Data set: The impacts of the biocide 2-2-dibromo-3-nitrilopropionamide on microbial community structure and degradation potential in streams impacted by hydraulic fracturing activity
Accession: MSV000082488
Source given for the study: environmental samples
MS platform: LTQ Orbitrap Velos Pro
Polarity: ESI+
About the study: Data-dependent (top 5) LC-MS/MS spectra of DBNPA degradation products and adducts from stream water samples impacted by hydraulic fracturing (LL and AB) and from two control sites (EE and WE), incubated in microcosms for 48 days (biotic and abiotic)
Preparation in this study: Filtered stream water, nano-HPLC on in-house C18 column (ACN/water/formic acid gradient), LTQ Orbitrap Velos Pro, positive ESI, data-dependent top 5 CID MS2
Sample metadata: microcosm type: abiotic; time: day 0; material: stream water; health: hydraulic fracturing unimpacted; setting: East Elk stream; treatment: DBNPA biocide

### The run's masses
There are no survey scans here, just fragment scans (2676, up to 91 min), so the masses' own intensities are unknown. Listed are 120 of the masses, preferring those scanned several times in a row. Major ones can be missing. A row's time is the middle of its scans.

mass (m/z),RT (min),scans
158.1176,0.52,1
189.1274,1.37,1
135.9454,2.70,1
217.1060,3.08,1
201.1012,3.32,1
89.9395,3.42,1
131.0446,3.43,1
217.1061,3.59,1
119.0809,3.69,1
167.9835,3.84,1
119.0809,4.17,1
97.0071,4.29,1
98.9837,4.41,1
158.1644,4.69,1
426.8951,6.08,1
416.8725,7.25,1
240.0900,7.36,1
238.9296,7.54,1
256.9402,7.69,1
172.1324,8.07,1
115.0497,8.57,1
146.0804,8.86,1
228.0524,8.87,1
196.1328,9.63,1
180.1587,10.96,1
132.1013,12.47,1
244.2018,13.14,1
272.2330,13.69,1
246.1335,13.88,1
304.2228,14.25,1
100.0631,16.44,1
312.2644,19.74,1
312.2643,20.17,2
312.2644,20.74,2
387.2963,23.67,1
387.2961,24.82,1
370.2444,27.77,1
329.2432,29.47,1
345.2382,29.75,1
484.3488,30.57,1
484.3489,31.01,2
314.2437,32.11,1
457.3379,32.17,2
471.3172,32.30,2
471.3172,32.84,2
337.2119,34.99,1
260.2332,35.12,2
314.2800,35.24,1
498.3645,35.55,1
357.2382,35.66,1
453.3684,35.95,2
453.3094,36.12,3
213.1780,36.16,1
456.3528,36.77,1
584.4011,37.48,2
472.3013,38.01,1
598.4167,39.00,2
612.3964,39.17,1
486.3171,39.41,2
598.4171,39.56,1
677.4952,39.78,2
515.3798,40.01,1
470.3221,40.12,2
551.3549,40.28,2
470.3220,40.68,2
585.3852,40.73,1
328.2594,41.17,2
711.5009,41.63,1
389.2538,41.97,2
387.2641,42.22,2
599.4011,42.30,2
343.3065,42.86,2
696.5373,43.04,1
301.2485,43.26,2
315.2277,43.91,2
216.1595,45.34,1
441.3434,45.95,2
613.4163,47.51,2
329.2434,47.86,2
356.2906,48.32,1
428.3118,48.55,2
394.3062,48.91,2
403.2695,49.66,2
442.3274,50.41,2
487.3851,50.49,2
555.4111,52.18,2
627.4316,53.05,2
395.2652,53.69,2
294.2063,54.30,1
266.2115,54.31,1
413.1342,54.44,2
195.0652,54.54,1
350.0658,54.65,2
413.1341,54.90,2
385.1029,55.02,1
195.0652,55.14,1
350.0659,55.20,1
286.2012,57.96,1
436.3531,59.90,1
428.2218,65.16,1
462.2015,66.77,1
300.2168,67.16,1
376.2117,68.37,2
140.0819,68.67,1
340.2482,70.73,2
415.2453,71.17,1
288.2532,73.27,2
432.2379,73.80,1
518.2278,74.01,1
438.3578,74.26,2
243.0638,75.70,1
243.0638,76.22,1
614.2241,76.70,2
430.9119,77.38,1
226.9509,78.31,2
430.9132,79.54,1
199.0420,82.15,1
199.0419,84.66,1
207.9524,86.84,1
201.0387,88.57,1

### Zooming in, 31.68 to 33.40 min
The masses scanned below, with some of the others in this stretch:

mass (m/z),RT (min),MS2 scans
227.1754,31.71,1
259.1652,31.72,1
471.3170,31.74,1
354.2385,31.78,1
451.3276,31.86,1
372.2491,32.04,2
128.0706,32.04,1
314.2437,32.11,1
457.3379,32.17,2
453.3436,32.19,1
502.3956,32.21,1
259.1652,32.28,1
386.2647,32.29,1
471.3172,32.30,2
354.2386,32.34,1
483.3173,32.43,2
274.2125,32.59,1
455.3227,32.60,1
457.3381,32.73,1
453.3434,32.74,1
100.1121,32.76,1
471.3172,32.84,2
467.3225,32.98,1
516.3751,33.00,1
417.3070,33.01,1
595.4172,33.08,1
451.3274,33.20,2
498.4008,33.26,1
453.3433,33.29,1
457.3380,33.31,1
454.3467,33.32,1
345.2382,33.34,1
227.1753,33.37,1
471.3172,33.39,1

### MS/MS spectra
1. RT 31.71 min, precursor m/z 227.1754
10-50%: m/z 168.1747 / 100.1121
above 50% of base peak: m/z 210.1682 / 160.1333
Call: Ion formula probably C12H23N2O2+. This spectrum alone may not be enough to confirm it.
Possible structures for C12H22N2O2 [M+H]+ (probability): 1,8-diazacyclotetradecane-2,7-dione, O=C1CCCCC(=O)NCCCCCCN1 0.31; something else 0.69
Peak assignments: 100.1121 C6H14N+ loss of C6H9NO2; 160.1333 C8H18NO2+ loss of C4H5N; 168.1747 C11H22N+ loss of CHNO2

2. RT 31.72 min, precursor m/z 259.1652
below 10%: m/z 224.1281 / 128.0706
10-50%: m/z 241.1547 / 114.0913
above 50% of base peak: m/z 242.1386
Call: Ion C12H23N2O4+, likely [M+H]+ of C12H22N2O4; structure open.
Possible structures for C12H22N2O4 [M+H]+ (probability): NC(=O)CCCCC(=O)NCCCCCC(=O)O (in silico) 0.12; something else 0.88
Peak assignments: 114.0913 C6H12NO+ loss of C6H11NO3; 128.0706 C6H10NO2+ loss of C6H13NO2; 224.1281 C12H18NO3+ loss of H2O + NH3; 241.1547 C12H21N2O3+ loss of H2O; 242.1386 C12H20NO4+ loss of NH3

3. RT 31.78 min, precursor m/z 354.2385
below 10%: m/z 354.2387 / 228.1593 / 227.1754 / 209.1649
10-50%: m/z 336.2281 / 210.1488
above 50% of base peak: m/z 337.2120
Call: Composition C18H32N3O4+; not identified further.
Peak assignments: 209.1649 C12H21N2O+ loss of C6H11NO3; 210.1488 C12H20NO2+ loss of C6H12N2O2; 227.1754 C12H23N2O2+ loss of C6H9NO2; 228.1593 C12H22NO3+ loss of C6H10N2O; 336.2281 C18H30N3O3+ loss of H2O; 337.2120 C18H29N2O4+ loss of NH3; 354.2387 C18H32N3O4+ precursor

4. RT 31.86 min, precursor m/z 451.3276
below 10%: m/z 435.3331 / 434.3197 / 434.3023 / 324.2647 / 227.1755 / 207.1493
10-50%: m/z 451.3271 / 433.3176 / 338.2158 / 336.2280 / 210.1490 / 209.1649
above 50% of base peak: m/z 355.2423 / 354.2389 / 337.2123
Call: Ion formula probably C24H43N4O4+.
Possible structures for C24H42N4O4 [M+H]+ (probability): O=C1CCCCC(=O)NCCCCCCNC(=O)CCCCC(=O)NCCCCC=CN1 (in silico) 0.11; something else 0.89
Peak assignments: 207.1493 C12H19N2O+; 209.1649 C12H21N2O+; 210.1490 C12H20NO2+; 227.1755 C12H23N2O2+; 324.2647 C18H34N3O2+ loss of C6H9NO2; 336.2280 C18H30N3O3+ loss of C6H13NO; 337.2123 C18H29N2O4+ loss of C6H14N2; 354.2389 C18H32N3O4+ loss of C6H11N; 433.3176 C24H41N4O3+ loss of H2O; 434.3023 C24H40N3O4+ loss of NH3; 451.3271 C24H43N4O4+ precursor

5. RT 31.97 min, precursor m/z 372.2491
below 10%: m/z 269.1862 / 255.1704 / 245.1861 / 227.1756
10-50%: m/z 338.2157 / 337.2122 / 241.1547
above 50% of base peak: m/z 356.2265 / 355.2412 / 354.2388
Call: Composition C18H34N3O5+; not identified further. A better scan would help confirm this. Some main peaks are unassigned, so the spectrum may be mixed.

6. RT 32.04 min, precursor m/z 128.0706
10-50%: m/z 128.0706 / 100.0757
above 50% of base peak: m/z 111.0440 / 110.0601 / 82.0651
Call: Composition C6H10NO2+; not identified further.
Peak assignments: 82.0651 C5H8N+ loss of CH2O2; 100.0757 C5H10NO+ loss of CO; 110.0601 C6H8NO+ loss of H2O; 111.0440 C6H7O2+ loss of NH3; 128.0706 C6H10NO2+ precursor

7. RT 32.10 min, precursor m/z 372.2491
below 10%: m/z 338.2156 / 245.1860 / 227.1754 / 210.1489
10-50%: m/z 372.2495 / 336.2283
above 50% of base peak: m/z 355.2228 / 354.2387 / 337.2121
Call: Ion C18H34N3O5+, likely [M+H]+ of C18H33N3O5; structure open.
Peak assignments: 210.1489 C12H20NO2+ loss of C6H14N2O3; 227.1754 C12H23N2O2+ loss of C6H11NO3; 245.1860 C12H25N2O3+ loss of C6H9NO2; 336.2283 C18H30N3O3+ loss of 2 H2O; 337.2121 C18H29N2O4+ loss of H2O + NH3; 354.2387 C18H32N3O4+ loss of H2O; 355.2228 C18H31N2O5+ loss of NH3; 372.2495 C18H34N3O5+ precursor

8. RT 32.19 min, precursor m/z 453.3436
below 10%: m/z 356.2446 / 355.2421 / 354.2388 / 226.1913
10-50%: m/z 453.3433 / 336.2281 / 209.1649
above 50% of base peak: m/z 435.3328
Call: Tentatively O=C1CCCCC(=O)NCCCCCCNC(=O)CCCCC(=O)NCCCCCCN1 (C24H44N4O4, [M+H]+). Likely class: Lactams.
Possible structures for C24H44N4O4 [M+H]+ (probability): O=C1CCCCC(=O)NCCCCCCNC(=O)CCCCC(=O)NCCCCCCN1 0.62; O=C1CCCCCNC(=O)CCCCCNC(=O)CCCCCNC(=O)CCCCCN1 0.08; something else 0.30
Peak assignments: 209.1649 C12H21N2O+; 226.1913 C12H24N3O+; 336.2281 C18H30N3O3+ loss of C6H15NO; 354.2388 C18H32N3O4+ loss of C6H13N; 435.3328 C24H43N4O3+ loss of H2O; 453.3433 C24H45N4O4+ precursor

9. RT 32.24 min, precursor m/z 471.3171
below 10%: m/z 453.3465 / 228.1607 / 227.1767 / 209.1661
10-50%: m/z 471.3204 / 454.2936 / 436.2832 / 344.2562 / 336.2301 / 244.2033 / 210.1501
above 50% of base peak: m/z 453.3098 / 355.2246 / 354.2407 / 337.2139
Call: Ion C23H43N4O6+, likely [M+H]+ of C23H42N4O6; structure open. Likely class: Carboxylic acids and derivatives.
Peak assignments: 209.1661 C12H21N2O+; 210.1501 C12H20NO2+; 227.1767 C12H23N2O2+; 228.1607 C12H22NO3+; 337.2139 C18H29N2O4+ loss of C5H14N2O2; 355.2246 C18H31N2O5+ loss of C5H12N2O; 436.2832 C23H38N3O5+ loss of H2O + NH3; 453.3098 C23H41N4O5+ loss of H2O; 454.2936 C23H40N3O6+ loss of NH3; 471.3204 C23H43N4O6+ precursor

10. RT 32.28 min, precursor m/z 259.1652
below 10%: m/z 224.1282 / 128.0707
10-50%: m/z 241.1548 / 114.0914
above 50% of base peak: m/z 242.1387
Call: Ion C12H23N2O4+, likely [M+H]+ of C12H22N2O4; structure open.
Possible structures for C12H22N2O4 [M+H]+ (probability): NC(=O)CCCCC(=O)NCCCCCC(=O)O (in silico) 0.12; something else 0.88
Peak assignments: 114.0914 C6H12NO+ loss of C6H11NO3; 128.0707 C6H10NO2+ loss of C6H13NO2; 224.1282 C12H18NO3+ loss of H2O + NH3; 241.1548 C12H21N2O3+ loss of H2O; 242.1387 C12H20NO4+ loss of NH3

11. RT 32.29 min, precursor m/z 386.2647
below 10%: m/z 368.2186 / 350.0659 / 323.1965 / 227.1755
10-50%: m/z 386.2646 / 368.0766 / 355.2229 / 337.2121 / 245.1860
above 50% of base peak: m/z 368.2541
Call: Ion C19H36N3O5+, likely [M+H]+ of C19H35N3O5; structure open. Likely class: Fatty Acyls.
Peak assignments: 227.1755 C12H23N2O2+ loss of C7H13NO3; 245.1860 C12H25N2O3+ loss of C7H11NO2; 323.1965 C17H27N2O4+; 337.2121 C18H29N2O4+; 355.2229 C18H31N2O5+ loss of CH5N; 368.2541 C19H34N3O4+ loss of H2O; 386.2646 C19H36N3O5+ precursor

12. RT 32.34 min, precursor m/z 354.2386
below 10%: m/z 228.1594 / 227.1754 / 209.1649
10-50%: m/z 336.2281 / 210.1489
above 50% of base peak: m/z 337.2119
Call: Composition C18H32N3O4+; not identified further.
Peak assignments: 209.1649 C12H21N2O+ loss of C6H11NO3; 210.1489 C12H20NO2+ loss of C6H12N2O2; 227.1754 C12H23N2O2+ loss of C6H9NO2; 228.1594 C12H22NO3+ loss of C6H10N2O; 336.2281 C18H30N3O3+ loss of H2O; 337.2119 C18H29N2O4+ loss of NH3

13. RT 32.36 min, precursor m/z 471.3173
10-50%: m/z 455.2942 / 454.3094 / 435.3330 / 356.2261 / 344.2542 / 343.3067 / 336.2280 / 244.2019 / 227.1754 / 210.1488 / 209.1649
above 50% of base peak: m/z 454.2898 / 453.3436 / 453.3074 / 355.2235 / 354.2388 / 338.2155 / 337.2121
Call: Ion C23H43N4O6+, likely [M+H]+ of C23H42N4O6; structure open. Likely class: Carboxylic acids and derivatives.
Peak assignments: 209.1649 C12H21N2O+; 210.1488 C12H20NO2+; 227.1754 C12H23N2O2+; 244.2019 C12H26N3O2+; 336.2280 C18H30N3O3+ loss of C5H13NO3; 337.2121 C18H29N2O4+ loss of C5H14N2O2; 343.3067 C18H39N4O2+ loss of C5H4O4; 344.2542 C17H34N3O4+ loss of C6H9NO2; 354.2388 C18H32N3O4+ loss of C5H11NO2; 355.2235 C18H31N2O5+ loss of C5H12N2O; 453.3074 C23H41N4O5+ loss of H2O; 454.2898 C23H40N3O6+ loss of NH3

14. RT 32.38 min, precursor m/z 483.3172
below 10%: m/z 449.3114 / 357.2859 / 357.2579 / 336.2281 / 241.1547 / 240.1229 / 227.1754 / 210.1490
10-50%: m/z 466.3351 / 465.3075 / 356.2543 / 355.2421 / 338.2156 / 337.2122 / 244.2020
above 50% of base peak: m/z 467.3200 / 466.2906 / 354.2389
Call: Ion C24H43N4O6+, likely [M+H]+ of C24H42N4O6; structure open. Likely class: Carboxylic acids and derivatives.
Peak assignments: 210.1490 C12H20NO2+; 227.1754 C12H23N2O2+; 240.1229 C12H18NO4+; 241.1547 C12H21N2O3+; 244.2020 C12H26N3O2+; 336.2281 C18H30N3O3+ loss of C6H13NO3; 337.2122 C18H29N2O4+ loss of C6H14N2O2; 354.2389 C18H32N3O4+ loss of C6H11NO2; 356.2543 C18H34N3O4+ loss of C6H9NO2; 357.2859 C18H37N4O3+ loss of C6H6O3; 465.3075 C24H41N4O5+ loss of H2O; 466.2906 C24H40N3O6+ loss of NH3

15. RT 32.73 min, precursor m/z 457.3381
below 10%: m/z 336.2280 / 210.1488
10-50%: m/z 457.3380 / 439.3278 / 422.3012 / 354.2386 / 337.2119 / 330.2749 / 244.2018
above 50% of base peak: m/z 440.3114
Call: Ion C23H45N4O5+, likely [M+H]+ of C23H44N4O5; structure open.
Peak assignments: 210.1488 C12H20NO2+; 244.2018 C12H26N3O2+; 330.2749 C17H36N3O3+ loss of C6H9NO2; 354.2386 C18H32N3O4+ loss of C5H13NO; 422.3012 C23H40N3O4+ loss of H2O + NH3; 439.3278 C23H43N4O4+ loss of H2O; 440.3114 C23H42N3O5+ loss of NH3; 457.3380 C23H45N4O5+ precursor

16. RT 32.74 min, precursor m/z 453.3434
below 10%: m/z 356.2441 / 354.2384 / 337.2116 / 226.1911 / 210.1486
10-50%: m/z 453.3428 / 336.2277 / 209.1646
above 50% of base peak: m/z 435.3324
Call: Tentatively O=C1CCCCC(=O)NCCCCCCNC(=O)CCCCC(=O)NCCCCCCN1 (C24H44N4O4, [M+H]+). Likely class: Lactams.
Possible structures for C24H44N4O4 [M+H]+ (probability): O=C1CCCCC(=O)NCCCCCCNC(=O)CCCCC(=O)NCCCCCCN1 0.62; O=C1CCCCCNC(=O)CCCCCNC(=O)CCCCCNC(=O)CCCCCN1 0.08; something else 0.30
Peak assignments: 209.1646 C12H21N2O+; 210.1486 C12H20NO2+; 226.1911 C12H24N3O+; 336.2277 C18H30N3O3+ loss of C6H15NO; 337.2116 C18H29N2O4+ loss of C6H16N2; 354.2384 C18H32N3O4+ loss of C6H13N; 435.3324 C24H43N4O3+ loss of H2O; 453.3428 C24H45N4O4+ precursor

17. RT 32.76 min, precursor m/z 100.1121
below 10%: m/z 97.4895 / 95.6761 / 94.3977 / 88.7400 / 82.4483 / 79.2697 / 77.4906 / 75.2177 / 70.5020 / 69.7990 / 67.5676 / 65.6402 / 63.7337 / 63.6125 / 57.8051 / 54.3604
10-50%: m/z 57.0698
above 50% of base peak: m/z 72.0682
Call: Composition C6H14N+; not identified further. Some main peaks are unassigned, so the spectrum may be mixed.

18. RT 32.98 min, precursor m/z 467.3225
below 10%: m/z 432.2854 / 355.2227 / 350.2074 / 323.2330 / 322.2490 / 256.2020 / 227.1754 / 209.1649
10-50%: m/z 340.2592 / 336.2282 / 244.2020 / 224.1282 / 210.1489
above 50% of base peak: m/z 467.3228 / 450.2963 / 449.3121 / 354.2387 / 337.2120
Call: Ion C24H43N4O5+, likely [M+H]+ of C24H42N4O5; structure open.
Peak assignments: 209.1649 C12H21N2O+; 210.1489 C12H20NO2+; 224.1282 C12H18NO3+; 227.1754 C12H23N2O2+; 244.2020 C12H26N3O2+; 256.2020 C13H26N3O2+; 322.2490 C18H32N3O2+ loss of C6H11NO3; 323.2330 C18H31N2O3+ loss of C6H12N2O2; 336.2282 C18H30N3O3+ loss of C6H13NO2; 337.2120 C18H29N2O4+ loss of C6H14N2O; 340.2592 C18H34N3O3+ loss of C6H9NO2; 350.2074 C18H28N3O4+ loss of C6H15NO; 354.2387 C18H32N3O4+ loss of C6H11NO; 355.2227 C18H31N2O5+ loss of C6H12N2; 432.2854 C24H38N3O4+ loss of H2O + NH3; 449.3121 C24H41N4O4+ loss of H2O; 450.2963 C24H40N3O5+ loss of NH3; 467.3228 C24H43N4O5+ precursor

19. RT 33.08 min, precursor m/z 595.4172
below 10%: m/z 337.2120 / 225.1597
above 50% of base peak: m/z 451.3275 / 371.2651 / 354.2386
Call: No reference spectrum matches. Formula: undetermined.

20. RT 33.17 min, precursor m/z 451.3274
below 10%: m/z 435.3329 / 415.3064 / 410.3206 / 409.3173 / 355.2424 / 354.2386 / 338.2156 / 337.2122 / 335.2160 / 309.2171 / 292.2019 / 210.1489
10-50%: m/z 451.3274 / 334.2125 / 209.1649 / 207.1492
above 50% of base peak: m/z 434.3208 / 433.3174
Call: Ion C24H43N4O4+, likely [M+H]+ of C24H42N4O4; structure open.
Possible structures for C24H42N4O4 [M+H]+ (probability): O=C1CC=CCC(=O)NCCCCCCNC(=O)CCCCC(=O)NCCCCCCN1 (in silico) 0.10; something else 0.90
Peak assignments: 207.1492 C12H19N2O+; 209.1649 C12H21N2O+; 210.1489 C12H20NO2+; 292.2019 C16H26N3O2+ loss of C8H17NO2; 309.2171 C17H29N2O3+ loss of C7H14N2O; 334.2125 C18H28N3O3+ loss of C6H15NO; 337.2122 C18H29N2O4+ loss of C6H14N2; 354.2386 C18H32N3O4+ loss of C6H11N; 409.3173 C22H41N4O3+ loss of C2H2O; 415.3064 C24H39N4O2+ loss of 2 H2O; 433.3174 C24H41N4O3+ loss of H2O; 451.3274 C24H43N4O4+ precursor

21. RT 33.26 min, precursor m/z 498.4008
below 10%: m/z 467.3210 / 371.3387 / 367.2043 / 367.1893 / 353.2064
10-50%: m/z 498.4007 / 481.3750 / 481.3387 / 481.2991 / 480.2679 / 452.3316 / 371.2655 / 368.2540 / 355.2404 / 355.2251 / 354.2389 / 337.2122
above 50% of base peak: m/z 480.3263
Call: Ion formula probably C26H52N5O4+. A better scan would help confirm this. Some main peaks are unassigned, so the spectrum may be mixed.

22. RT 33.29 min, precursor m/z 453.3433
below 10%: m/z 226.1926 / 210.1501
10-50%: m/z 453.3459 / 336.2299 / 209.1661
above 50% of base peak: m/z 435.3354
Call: Tentatively O=C1CCCCC(=O)NCCCCCCNC(=O)CCCCC(=O)NCCCCCCN1 (C24H44N4O4, [M+H]+). Likely class: Lactams.
Possible structures for C24H44N4O4 [M+H]+ (probability): O=C1CCCCC(=O)NCCCCCCNC(=O)CCCCC(=O)NCCCCCCN1 0.64; O=C1CCCCCNC(=O)CCCCCNC(=O)CCCCCNC(=O)CCCCCN1 0.08; something else 0.28
Peak assignments: 209.1661 C12H21N2O+; 210.1501 C12H20NO2+; 435.3354 C24H43N4O3+ loss of H2O; 453.3459 C24H45N4O4+ precursor

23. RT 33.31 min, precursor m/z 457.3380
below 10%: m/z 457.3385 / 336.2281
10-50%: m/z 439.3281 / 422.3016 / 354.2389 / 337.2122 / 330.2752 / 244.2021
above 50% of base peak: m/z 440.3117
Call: Ion C23H45N4O5+, likely [M+H]+ of C23H44N4O5; structure open.
Peak assignments: 244.2021 C12H26N3O2+; 330.2752 C17H36N3O3+ loss of C6H9NO2; 354.2389 C18H32N3O4+ loss of C5H13NO; 422.3016 C23H40N3O4+ loss of H2O + NH3; 439.3281 C23H43N4O4+ loss of H2O; 440.3117 C23H42N3O5+ loss of NH3; 457.3385 C23H45N4O5+ precursor

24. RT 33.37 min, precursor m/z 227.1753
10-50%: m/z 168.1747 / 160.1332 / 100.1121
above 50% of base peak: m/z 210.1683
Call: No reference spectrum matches. Formula: undetermined. By mass alone: 168.1747 C11H22N+, 100.1121 C6H14N+.

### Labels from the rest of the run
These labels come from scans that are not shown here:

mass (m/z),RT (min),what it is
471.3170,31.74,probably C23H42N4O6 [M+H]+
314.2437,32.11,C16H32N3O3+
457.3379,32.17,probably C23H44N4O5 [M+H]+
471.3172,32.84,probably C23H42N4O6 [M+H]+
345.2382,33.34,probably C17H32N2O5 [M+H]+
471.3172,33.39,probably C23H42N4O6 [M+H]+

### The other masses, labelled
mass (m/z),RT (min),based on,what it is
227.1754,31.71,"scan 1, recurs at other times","tentatively C12H23N2O2+ (perhaps background, or a peak's tail)"
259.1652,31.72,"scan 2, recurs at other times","probably C12H22N2O4 [M+H]+ (perhaps background, or a peak's tail)"
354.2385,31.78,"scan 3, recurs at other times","C18H32N3O4+ (perhaps background, or a peak's tail)"
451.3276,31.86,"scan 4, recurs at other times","tentatively C24H43N4O4+ (perhaps background, or a peak's tail)"
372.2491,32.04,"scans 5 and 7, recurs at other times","probably C18H33N3O5 [M+H]+ (perhaps background, or a peak's tail)"
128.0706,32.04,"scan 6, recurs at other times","C6H10NO2+ (perhaps background, or a peak's tail)"
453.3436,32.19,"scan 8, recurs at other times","tentatively O=C1CCCCC(=O)NCCCCCCNC(=O)CCCCC(=O)NCCCCCCN1, C24H44N4O4 [M+H]+, usually a lab contaminant (perhaps background, or a peak's tail)"
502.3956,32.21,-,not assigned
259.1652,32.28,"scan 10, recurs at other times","probably C12H22N2O4 [M+H]+ (perhaps background, or a peak's tail)"
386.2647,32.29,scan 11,probably C19H35N3O5 [M+H]+
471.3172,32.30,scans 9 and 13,probably C23H42N4O6 [M+H]+
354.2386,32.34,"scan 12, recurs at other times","C18H32N3O4+ (perhaps background, or a peak's tail)"
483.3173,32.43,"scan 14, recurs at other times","probably C24H42N4O6 [M+H]+ (perhaps background, or a peak's tail)"
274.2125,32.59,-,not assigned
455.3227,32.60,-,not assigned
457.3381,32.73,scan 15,probably C23H44N4O5 [M+H]+
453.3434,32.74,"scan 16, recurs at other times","tentatively O=C1CCCCC(=O)NCCCCCCNC(=O)CCCCC(=O)NCCCCCCN1, C24H44N4O4 [M+H]+, usually a lab contaminant (perhaps background, or a peak's tail)"
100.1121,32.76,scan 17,probably C6H14N+ (the spectrum may be mixed)
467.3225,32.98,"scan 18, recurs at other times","probably C24H42N4O5 [M+H]+ (perhaps background, or a peak's tail)"
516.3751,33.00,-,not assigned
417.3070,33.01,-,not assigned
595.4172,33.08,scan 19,not assigned
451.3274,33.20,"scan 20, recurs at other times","probably C24H42N4O4 [M+H]+ (perhaps background, or a peak's tail)"
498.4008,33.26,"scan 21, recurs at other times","tentatively C26H52N5O4+ (the spectrum may be mixed) (perhaps background, or a peak's tail)"
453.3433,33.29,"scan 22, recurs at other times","tentatively O=C1CCCCC(=O)NCCCCCCNC(=O)CCCCC(=O)NCCCCCCN1, C24H44N4O4 [M+H]+, usually a lab contaminant (perhaps background, or a peak's tail)"
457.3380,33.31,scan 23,probably C23H44N4O5 [M+H]+
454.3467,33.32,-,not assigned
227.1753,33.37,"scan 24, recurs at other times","not assigned (perhaps background, or a peak's tail)"